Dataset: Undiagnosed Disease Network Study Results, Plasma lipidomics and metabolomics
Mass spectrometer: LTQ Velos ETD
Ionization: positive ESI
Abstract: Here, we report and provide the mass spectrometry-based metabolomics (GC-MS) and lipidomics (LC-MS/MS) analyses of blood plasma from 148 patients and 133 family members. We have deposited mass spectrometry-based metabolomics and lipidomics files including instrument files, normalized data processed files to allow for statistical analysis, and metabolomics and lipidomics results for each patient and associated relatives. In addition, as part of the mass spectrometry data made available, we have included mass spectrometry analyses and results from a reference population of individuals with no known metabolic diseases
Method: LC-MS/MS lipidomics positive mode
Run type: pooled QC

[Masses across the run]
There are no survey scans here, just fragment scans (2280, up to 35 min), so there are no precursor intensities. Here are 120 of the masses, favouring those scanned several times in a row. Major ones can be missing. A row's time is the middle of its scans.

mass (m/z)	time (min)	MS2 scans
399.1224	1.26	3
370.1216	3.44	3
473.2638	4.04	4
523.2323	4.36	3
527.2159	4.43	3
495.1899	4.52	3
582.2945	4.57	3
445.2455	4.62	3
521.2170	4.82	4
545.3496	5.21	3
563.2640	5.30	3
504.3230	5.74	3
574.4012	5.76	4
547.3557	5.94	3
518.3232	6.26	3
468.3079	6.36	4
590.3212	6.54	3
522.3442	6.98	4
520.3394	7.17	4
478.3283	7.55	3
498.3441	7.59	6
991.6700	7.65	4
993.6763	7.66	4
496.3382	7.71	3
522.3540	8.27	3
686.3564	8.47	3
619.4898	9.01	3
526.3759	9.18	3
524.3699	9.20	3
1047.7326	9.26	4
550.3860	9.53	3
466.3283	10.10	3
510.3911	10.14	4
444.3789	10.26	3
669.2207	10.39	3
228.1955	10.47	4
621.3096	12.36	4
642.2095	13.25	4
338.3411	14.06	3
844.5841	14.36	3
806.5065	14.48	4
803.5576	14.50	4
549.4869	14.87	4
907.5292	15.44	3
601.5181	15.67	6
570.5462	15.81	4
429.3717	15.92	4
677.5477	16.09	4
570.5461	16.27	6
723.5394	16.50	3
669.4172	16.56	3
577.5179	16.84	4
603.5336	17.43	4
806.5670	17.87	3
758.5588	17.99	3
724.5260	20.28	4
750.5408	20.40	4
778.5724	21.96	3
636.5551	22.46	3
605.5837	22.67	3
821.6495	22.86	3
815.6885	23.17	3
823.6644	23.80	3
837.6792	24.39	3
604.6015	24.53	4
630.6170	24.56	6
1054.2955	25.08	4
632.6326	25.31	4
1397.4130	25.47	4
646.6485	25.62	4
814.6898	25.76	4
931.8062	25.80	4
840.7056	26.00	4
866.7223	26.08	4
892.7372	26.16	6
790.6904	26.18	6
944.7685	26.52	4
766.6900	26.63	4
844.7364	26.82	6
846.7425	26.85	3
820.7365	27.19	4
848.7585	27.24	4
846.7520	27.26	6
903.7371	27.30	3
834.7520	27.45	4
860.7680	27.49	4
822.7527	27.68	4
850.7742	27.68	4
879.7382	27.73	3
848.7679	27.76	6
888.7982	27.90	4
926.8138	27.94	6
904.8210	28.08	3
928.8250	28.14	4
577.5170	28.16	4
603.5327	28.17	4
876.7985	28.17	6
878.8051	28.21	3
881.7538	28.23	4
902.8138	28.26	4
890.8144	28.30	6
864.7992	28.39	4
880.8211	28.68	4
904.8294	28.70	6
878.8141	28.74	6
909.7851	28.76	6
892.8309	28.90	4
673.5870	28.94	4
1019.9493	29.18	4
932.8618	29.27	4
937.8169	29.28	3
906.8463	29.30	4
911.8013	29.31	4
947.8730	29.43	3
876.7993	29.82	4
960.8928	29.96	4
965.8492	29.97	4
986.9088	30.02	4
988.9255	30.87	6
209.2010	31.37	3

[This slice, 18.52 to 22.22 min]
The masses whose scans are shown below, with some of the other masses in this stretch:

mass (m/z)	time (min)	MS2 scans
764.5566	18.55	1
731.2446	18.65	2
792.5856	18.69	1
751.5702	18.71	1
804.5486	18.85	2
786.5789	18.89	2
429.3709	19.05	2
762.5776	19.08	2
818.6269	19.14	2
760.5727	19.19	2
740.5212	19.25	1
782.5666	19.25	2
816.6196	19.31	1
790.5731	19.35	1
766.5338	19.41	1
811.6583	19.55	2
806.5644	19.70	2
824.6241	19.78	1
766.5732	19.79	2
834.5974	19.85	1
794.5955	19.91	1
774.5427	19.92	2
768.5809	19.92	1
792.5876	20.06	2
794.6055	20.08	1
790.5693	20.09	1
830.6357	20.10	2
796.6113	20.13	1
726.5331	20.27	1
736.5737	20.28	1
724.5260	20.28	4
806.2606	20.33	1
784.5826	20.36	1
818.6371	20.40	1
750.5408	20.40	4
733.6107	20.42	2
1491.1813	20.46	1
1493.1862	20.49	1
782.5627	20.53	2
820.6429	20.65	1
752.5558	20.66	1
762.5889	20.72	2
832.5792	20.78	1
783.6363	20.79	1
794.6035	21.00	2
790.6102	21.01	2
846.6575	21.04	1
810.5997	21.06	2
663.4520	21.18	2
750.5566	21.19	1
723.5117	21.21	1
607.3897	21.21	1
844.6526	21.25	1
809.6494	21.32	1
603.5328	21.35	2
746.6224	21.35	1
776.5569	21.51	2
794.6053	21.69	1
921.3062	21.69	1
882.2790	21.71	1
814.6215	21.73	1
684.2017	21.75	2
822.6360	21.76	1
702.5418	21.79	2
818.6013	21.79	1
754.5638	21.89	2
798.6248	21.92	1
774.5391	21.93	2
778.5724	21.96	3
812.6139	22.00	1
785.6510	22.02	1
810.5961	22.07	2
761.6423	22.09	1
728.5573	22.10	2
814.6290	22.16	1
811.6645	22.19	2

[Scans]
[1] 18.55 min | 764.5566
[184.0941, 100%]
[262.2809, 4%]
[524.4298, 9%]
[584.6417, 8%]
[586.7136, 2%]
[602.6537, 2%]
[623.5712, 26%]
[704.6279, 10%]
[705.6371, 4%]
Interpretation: Tentative composition C44H79NO7P+.

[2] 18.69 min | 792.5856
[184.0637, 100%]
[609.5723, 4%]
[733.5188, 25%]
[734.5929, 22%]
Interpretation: Tentatively the lipid PC 38:4 (C46H84NO8P, [M+H-H2O]+). A better scan would help confirm this.
Assigned peaks:
  733.5188: C43H74O7P+ loss of C3H9N

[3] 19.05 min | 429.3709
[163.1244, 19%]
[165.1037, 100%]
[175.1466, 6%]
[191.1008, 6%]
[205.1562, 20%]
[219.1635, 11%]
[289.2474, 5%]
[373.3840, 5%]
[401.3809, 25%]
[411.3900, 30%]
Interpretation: The ion is C29H49O2+. A better scan would help confirm this. Much of the strong signal is not assigned to this ion.

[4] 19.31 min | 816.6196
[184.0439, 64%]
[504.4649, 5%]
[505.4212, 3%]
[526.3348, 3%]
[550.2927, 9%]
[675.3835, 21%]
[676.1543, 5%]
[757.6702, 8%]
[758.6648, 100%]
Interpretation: Tentative composition C44H87N3O8P+. This ion alone may not settle the call. Much of the strong signal is not assigned to this ion.

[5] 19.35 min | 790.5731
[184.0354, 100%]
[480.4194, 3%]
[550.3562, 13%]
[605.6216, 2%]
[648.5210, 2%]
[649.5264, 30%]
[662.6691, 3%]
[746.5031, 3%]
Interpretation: Tentative composition C46H81NO7P+. A better scan would help confirm this.

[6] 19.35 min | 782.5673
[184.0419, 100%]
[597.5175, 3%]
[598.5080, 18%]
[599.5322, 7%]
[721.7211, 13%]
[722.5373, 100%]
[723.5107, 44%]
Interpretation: Tentative composition C44H81NO8P+. Much of the strong signal is not assigned to this ion.

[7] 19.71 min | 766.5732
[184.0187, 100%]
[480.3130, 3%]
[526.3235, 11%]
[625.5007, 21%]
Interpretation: Tentative composition C44H81NO7P+. Much of the strong signal is not assigned to this ion.

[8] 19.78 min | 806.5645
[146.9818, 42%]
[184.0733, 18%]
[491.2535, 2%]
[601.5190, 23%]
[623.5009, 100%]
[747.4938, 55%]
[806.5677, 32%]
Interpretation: Likely the lipid PC 36:3 (C44H82NO8P, [M+Na]+).
Assigned peaks:
  146.9818: C2H5NaO4P+
  601.5190: C39H69O4+
  747.4938: C41H73NaO8P+ loss of C3H9N
  806.5677: precursor

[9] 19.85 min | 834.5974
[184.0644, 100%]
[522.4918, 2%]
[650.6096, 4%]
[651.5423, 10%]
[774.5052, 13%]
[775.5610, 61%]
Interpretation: Tentative composition C48H85NO8P+. A better scan would help confirm this.
Assigned peaks:
  775.5610: C46H80O7P+ loss of C2H5NO

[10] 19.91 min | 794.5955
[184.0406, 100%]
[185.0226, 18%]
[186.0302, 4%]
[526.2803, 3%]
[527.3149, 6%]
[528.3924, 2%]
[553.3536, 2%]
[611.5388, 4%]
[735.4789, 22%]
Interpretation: Tentative composition C46H83NO7P+. What was isolated is the M+2 isotope of that ion.

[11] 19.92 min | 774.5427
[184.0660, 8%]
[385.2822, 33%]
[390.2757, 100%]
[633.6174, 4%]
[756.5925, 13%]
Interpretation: Tentative composition C45H77NO7P+.
Assigned peaks:
  390.2757: C20H41NO4P+

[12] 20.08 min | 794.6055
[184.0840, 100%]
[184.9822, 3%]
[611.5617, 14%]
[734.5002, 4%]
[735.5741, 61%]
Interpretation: Tentative composition C46H85NO7P+. A better scan would help confirm this. Much of the strong signal is not assigned to this ion.

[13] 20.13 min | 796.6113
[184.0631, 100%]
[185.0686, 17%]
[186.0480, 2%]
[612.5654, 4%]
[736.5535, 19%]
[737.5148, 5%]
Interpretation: Tentative composition C46H85NO7P+. What was isolated is the M+2 isotope of that ion.

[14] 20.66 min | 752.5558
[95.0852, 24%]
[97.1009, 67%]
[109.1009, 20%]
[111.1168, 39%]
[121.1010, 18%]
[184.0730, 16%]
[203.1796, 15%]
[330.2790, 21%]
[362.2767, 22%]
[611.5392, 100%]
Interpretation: The ion is C43H79NO7P+. Class: Glycerophospholipids.
Assigned peaks:
  95.0852: C7H11+
  97.1009: C7H13+
  109.1009: C8H13+
  111.1168: C8H15+
  121.1010: C9H13+
  184.0730: C5H15NO4P+
  203.1796: C15H23+
  330.2790: C22H36NO+
  611.5392: C41H71O3+ loss of C2H8NO4P

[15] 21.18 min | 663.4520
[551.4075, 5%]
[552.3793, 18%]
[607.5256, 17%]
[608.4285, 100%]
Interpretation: The ion is C42H64O4P+. A better scan would help confirm this. Much of the strong signal is not assigned to this ion.

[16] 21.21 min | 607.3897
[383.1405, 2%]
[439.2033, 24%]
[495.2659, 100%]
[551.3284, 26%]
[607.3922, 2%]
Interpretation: Likely formula C38H55O4P ([M+H]+, ion C38H56O4P+). Class: Organic phosphoric acids and derivatives.
Ranked candidates for C38H55O4P [M+H]+:
  CC(C)(C)c1ccc(OP(=O)(Oc2ccc(C(C)(C)C)cc2C(C)(C)C)Oc2ccc(C(C)(C)C)cc2C(C)(C)C)cc1 (in silico), p=16%
  (2-tert-butylphenyl) bis(2,4-ditert-butylphenyl) phosphate, CC(C)(C)c1ccc(OP(=O)(Oc2ccccc2C(C)(C)C)Oc2ccc(C(C)(C)C)cc2C(C)(C)C)c(C(C)(C)C)c1, p=4%
  none of these, p=80%
Assigned peaks:
  439.2033: C26H32O4P+ loss of C12H24
  495.2659: C30H40O4P+ loss of C8H16
  551.3284: C34H48O4P+ loss of C4H8
  607.3922: precursor

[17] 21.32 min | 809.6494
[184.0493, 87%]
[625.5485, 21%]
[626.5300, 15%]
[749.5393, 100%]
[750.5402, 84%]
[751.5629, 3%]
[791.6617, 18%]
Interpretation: Tentative composition C47H90N2O6P+. A better scan would help confirm this. Much of the strong signal is not assigned to this ion.

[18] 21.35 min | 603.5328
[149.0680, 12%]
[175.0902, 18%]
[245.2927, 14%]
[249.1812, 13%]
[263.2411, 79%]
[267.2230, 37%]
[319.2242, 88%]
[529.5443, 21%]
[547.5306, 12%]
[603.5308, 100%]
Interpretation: Tentative composition C39H71O4+. A better scan would help confirm this. Much of the strong signal is not assigned to this ion.

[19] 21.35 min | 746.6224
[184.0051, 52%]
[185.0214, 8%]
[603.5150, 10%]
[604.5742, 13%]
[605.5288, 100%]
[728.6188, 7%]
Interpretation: Tentative composition C42H86N2O6P+. What was isolated is the M+1 isotope of that ion.

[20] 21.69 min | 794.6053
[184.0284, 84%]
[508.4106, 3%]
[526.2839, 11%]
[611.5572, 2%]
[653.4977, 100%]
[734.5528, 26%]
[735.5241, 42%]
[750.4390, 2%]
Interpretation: Tentative composition C46H85NO7P+. A better scan would help confirm this.

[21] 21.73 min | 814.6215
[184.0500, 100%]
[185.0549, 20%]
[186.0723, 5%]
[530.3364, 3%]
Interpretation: Tentative composition C46H87NO8P+. What was isolated is the M+2 isotope of that ion.

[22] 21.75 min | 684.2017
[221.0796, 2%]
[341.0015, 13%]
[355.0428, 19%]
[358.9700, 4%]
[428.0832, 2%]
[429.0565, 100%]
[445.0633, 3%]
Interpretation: Likely siloxane background ion. A better scan would help confirm this.

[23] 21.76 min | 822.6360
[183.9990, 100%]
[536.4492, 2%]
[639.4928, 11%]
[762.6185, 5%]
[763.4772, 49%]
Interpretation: Tentative composition C48H89NO7P+. A better scan would help confirm this.

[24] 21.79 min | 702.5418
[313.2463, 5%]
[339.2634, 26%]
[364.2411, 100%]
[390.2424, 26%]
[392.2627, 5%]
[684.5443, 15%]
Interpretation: Tentative composition C39H77NO7P+. Class: Glycerophospholipids. A better scan would help confirm this.

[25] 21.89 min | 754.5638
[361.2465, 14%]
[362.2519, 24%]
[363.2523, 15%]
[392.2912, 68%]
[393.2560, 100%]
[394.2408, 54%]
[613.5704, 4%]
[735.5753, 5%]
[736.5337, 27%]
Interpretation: Tentative composition C43H79NO7P+. What was isolated is the M+2 isotope of that ion.

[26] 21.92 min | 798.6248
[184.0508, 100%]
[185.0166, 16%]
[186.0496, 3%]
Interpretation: Tentatively the lipid PC 38:2 (C46H88NO8P, [M+H-H2O]+). What was isolated is the M+2 isotope of that ion.

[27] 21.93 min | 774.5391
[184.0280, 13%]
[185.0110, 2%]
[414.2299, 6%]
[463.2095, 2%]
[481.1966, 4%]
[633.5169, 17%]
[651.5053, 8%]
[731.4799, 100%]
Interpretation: Tentative composition C43H78NNaO7P+. A better scan would help confirm this.

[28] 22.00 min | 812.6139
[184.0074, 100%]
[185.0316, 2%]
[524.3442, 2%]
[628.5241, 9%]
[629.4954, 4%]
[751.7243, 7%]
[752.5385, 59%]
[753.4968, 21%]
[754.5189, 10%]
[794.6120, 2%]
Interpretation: Tentative composition C46H87NO8P+.

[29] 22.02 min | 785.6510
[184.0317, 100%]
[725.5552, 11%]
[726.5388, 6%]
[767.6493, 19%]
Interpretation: Likely the lipid SM 40:2;O2 (C45H89N2O6P, [M+H]+).

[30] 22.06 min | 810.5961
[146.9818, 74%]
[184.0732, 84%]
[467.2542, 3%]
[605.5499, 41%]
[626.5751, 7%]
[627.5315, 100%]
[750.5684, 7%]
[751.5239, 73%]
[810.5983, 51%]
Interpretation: The ion is C44H86NNaO8P+. A better scan would help confirm this.
Assigned peaks:
  146.9818: C2H5NaO4P+
  751.5239: C41H77NaO8P+ loss of C3H9N
  810.5983: precursor

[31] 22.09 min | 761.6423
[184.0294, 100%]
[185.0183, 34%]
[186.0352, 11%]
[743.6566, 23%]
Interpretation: Tentative composition C43H88N2O6P+. What was isolated is the M+2 isotope of that ion.

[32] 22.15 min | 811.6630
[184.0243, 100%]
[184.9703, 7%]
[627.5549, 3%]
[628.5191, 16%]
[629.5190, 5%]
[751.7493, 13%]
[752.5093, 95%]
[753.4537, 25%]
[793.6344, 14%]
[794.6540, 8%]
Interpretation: Tentative composition C47H92N2O6P+. A better scan would help confirm this. Much of the strong signal is not assigned to this ion.

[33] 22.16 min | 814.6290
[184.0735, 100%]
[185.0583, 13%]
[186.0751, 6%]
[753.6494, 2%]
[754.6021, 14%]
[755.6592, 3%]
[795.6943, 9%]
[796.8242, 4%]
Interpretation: Fragments are those of a phosphatidylcholine. Mass fits PC 38:2, C46H88NO8P, as [M+H]+.
Assigned peaks:
  184.0735: C5H15NO4P+

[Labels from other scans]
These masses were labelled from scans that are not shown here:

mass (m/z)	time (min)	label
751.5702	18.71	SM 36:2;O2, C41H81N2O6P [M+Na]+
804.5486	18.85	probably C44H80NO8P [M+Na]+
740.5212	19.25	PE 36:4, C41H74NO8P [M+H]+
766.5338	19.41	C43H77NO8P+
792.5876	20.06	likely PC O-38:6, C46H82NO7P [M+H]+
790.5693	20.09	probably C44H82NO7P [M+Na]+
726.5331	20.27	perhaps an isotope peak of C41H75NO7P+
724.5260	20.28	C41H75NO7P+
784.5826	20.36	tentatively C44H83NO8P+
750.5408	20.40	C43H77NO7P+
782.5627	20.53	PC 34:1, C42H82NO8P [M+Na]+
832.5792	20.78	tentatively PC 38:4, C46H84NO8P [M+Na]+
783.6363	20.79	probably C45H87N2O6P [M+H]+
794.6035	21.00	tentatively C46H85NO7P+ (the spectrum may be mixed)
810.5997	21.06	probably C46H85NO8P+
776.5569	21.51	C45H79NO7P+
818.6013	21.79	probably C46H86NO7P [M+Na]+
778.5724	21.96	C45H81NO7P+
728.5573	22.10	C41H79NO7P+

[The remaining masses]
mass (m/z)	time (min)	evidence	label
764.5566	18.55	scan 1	tentatively C44H79NO7P+
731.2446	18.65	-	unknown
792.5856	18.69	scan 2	tentatively PC 38:4, C46H84NO8P [M+H-H2O]+
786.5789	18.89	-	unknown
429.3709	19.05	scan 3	probably C29H49O2+ (the spectrum may be mixed)
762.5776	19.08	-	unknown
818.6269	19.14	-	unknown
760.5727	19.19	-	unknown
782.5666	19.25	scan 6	tentatively C44H81NO8P+ (the spectrum may be mixed)
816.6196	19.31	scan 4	tentatively C44H87N3O8P+ (the spectrum may be mixed)
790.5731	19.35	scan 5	tentatively C46H81NO7P+
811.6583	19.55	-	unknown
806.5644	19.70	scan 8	likely PC 36:3, C44H82NO8P [M+Na]+
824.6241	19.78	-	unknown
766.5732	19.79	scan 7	tentatively C44H81NO7P+ (the spectrum may be mixed)
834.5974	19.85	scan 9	tentatively C48H85NO8P+
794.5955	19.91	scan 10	perhaps an isotope peak of C46H83NO7P+
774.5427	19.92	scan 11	tentatively C45H77NO7P+
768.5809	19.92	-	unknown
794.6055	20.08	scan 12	tentatively C46H85NO7P+ (the spectrum may be mixed)
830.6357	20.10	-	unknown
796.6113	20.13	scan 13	perhaps an isotope peak of C46H85NO7P+
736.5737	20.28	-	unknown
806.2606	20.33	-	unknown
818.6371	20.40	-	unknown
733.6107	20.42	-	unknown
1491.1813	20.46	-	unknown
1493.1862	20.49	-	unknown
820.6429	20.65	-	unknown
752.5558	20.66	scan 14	C43H79NO7P+
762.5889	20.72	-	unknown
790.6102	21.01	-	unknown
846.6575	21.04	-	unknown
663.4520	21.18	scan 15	probably C42H64O4P+ (the spectrum may be mixed)
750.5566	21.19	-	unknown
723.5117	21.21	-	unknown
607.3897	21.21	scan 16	probably C38H55O4P [M+H]+
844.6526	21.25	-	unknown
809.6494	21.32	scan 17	tentatively C47H90N2O6P+ (the spectrum may be mixed)
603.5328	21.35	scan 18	tentatively C39H71O4+ (the spectrum may be mixed)
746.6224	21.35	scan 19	perhaps an isotope peak of C42H86N2O6P+
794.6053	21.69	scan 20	tentatively C46H85NO7P+
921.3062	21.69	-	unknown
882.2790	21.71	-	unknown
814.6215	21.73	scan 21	perhaps an isotope peak of C46H87NO8P+
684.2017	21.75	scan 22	probably a siloxane background ion
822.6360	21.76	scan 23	tentatively C48H89NO7P+
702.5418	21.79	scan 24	tentatively C39H77NO7P+
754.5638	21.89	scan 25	perhaps an isotope peak of C43H79NO7P+
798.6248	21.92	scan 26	perhaps an isotope peak of C46H87NO7P+
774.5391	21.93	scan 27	tentatively C43H78NNaO7P+
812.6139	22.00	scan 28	tentatively C46H87NO8P+
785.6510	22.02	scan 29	likely SM 40:2;O2, C45H89N2O6P [M+H]+
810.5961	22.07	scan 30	probably C44H86NNaO8P+
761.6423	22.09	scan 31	perhaps an isotope peak of C43H88N2O6P+
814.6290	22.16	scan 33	PC 38:2, C46H88NO8P [M+H]+
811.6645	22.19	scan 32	tentatively C47H92N2O6P+ (the spectrum may be mixed)